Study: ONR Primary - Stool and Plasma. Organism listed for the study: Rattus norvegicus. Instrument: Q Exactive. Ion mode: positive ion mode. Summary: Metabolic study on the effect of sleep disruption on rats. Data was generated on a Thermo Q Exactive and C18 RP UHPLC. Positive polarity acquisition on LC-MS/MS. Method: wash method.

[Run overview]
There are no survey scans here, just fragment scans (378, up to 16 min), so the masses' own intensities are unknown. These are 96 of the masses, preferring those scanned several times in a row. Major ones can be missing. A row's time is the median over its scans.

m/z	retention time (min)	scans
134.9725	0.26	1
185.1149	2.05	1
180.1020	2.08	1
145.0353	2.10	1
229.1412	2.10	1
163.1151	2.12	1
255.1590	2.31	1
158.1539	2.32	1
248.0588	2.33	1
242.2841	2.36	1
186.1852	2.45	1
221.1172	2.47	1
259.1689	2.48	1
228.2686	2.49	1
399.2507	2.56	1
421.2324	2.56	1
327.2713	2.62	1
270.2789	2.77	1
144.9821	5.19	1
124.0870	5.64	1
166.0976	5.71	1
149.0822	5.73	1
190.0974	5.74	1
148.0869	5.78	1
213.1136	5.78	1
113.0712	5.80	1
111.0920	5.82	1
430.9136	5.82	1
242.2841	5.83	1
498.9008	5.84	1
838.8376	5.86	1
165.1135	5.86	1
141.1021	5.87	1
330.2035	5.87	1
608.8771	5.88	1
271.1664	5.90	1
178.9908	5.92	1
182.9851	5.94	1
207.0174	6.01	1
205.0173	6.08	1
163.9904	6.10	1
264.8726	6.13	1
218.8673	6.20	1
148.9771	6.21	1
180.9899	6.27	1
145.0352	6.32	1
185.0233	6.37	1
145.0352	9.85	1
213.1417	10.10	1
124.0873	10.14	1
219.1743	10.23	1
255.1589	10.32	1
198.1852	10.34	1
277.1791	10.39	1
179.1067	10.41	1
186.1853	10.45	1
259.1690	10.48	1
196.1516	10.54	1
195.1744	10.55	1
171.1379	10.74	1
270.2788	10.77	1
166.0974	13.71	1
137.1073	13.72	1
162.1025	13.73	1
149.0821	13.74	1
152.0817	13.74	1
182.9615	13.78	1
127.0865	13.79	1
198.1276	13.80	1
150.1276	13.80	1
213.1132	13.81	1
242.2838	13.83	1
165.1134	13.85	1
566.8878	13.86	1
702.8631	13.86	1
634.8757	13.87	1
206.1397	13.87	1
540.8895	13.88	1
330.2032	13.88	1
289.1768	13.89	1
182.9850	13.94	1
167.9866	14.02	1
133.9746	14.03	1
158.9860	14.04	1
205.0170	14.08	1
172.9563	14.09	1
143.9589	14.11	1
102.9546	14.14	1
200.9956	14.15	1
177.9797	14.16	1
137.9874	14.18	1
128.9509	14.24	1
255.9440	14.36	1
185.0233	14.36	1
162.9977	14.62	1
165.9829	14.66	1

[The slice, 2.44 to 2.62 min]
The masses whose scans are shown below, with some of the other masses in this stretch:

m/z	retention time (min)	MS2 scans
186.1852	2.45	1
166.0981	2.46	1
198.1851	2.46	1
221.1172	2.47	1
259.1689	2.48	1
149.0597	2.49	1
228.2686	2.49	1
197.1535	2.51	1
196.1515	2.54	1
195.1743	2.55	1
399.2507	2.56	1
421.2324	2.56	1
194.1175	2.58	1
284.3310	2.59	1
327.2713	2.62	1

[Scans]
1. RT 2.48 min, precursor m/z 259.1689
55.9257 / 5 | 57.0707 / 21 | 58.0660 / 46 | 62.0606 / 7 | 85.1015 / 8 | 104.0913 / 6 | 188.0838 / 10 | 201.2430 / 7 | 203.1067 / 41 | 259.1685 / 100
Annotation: Tentative composition C17H23O2+. Another ion of the same compound would help confirm this.
Assigned peaks: 259.1685 = C17H23O2+ (precursor); 203.1067 = C13H15O2+ (loss of C4H8); 188.0838 = C12H12O2+•; 85.1015 = C6H13+; 57.0707 = C4H9+

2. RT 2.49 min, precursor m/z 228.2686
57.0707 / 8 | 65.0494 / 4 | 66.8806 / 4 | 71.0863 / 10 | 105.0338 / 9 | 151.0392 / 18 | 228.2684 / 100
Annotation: The ion is C15H34N+.

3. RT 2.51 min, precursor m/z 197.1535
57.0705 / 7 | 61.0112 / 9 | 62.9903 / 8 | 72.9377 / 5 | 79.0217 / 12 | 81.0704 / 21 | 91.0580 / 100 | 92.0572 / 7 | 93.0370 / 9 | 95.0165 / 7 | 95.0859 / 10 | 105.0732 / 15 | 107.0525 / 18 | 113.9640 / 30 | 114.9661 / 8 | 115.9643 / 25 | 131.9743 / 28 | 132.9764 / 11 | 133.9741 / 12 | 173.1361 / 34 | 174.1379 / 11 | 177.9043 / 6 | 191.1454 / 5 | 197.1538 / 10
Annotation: Tentative composition C12H21O2+. Some main peaks are unassigned, so the spectrum may be mixed.

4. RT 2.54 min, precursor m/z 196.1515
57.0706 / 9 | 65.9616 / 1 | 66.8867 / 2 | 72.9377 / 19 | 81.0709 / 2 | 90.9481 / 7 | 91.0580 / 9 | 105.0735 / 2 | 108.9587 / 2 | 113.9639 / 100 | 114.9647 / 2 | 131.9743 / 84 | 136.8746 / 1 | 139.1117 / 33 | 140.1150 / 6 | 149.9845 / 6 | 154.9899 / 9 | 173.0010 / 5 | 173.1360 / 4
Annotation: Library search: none. No formula scored well.

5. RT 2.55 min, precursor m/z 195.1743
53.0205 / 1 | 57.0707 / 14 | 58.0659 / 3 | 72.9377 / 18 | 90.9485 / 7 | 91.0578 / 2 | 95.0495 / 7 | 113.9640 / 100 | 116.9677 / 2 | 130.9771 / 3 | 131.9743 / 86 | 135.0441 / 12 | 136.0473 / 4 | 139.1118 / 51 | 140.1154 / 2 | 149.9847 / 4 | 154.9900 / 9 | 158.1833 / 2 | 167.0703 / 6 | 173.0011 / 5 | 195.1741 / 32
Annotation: The ion is C13H23O+. A better scan would help confirm this. Some main peaks are unassigned, so the spectrum may be mixed.

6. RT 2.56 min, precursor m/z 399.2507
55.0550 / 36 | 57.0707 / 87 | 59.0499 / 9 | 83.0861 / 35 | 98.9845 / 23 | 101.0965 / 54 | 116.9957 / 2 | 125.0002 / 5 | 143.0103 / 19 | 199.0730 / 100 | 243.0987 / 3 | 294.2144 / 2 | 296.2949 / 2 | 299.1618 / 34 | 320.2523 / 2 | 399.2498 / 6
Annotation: Tentatively Tri(butoxyethyl)phosphate, CCCCOCCOP(=O)(OCCOCCCC)OCCOCCCC (C18H39O7P, [M+H]+). Class: Organic phosphoric acids and derivatives.
Assigned peaks: 399.2498 = C18H40O7P+ (precursor); 299.1618 = C12H28O6P+; 199.0730 = C6H16O5P+; 143.0103 = C2H8O5P+; 125.0002 = C2H6O4P+; 101.0965 = C6H13O+; 98.9845 = H4O4P+; 83.0861 = C6H11+; 59.0499 = C3H7O+; 57.0707 = C4H9+; 55.0550 = C4H7+
Possible structures for C18H39O7P [M+H]+ (probability): Tri(butoxyethyl)phosphate, CCCCOCCOP(=O)(OCCOCCCC)OCCOCCCC 57%; none of these 43%

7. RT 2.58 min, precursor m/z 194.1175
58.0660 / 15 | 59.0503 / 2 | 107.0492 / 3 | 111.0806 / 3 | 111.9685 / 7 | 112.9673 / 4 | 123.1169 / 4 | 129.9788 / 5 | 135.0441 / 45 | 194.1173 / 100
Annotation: Tentatively (4-carboxyphenyl)methyl-trimethylazanium, C[N+](C)(C)Cc1ccc(C(=O)O)cc1 or a related isomer (C11H16NO2, [M]+).
Assigned peaks: 194.1173 = C11H16NO2+ (precursor); 135.0441 = C8H7O2+ (loss of C3H9N); 123.1169 = C9H15+ (loss of C2HNO2); 111.0806 = C7H11O+ (loss of C4H5NO); 107.0492 = C7H7O+ (loss of C4H9NO); 58.0660 = C3H8N+
Possible structures for C11H16NO2 [M]+ (probability): (4-carboxyphenyl)methyl-trimethylazanium, C[N+](C)(C)Cc1ccc(C(=O)O)cc1 35%; (3-carboxyphenyl)methyl-trimethylazanium, C[N+](C)(C)Cc1cccc(C(=O)O)c1 6%; none of these 59%

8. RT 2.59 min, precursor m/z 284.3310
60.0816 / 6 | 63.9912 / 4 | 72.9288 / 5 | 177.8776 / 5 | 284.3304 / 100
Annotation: The ion is C19H42N+.

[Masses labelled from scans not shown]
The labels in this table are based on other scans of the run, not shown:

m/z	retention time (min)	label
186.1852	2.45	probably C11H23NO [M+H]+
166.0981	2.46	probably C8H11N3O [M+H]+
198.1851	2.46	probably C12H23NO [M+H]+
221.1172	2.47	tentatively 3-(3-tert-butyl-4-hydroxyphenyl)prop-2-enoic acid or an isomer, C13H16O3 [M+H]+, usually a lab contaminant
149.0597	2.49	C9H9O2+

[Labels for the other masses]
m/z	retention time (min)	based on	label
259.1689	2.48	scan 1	tentatively C17H23O2+
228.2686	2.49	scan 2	probably C15H34N+
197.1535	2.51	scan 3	tentatively C12H21O2+ (the spectrum may be mixed)
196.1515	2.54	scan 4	unknown
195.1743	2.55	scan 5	probably C13H23O+ (the spectrum may be mixed)
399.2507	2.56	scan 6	tentatively Tri(butoxyethyl)phosphate, C18H39O7P [M+H]+, usually a lab contaminant
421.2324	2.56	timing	probably [M+Na]+ of the molecule that gives 399.2507 (tentatively Tri(butoxyethyl)phosphate), usually a lab contaminant
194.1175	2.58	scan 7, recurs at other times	tentatively (4-carboxyphenyl)methyl-trimethylazanium or an isomer, C11H16NO2 [M]+, usually a lab contaminant (perhaps background, or a peak's tail)
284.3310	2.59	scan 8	probably C19H42N+
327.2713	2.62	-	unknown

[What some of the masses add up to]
- At 2.56 min, 2 masses probably come from one molecule, tentatively Tri(butoxyethyl)phosphate (C18H39O7P), usually a lab contaminant: 399.2507 [M+H]+ and 421.2324 [M+Na]+.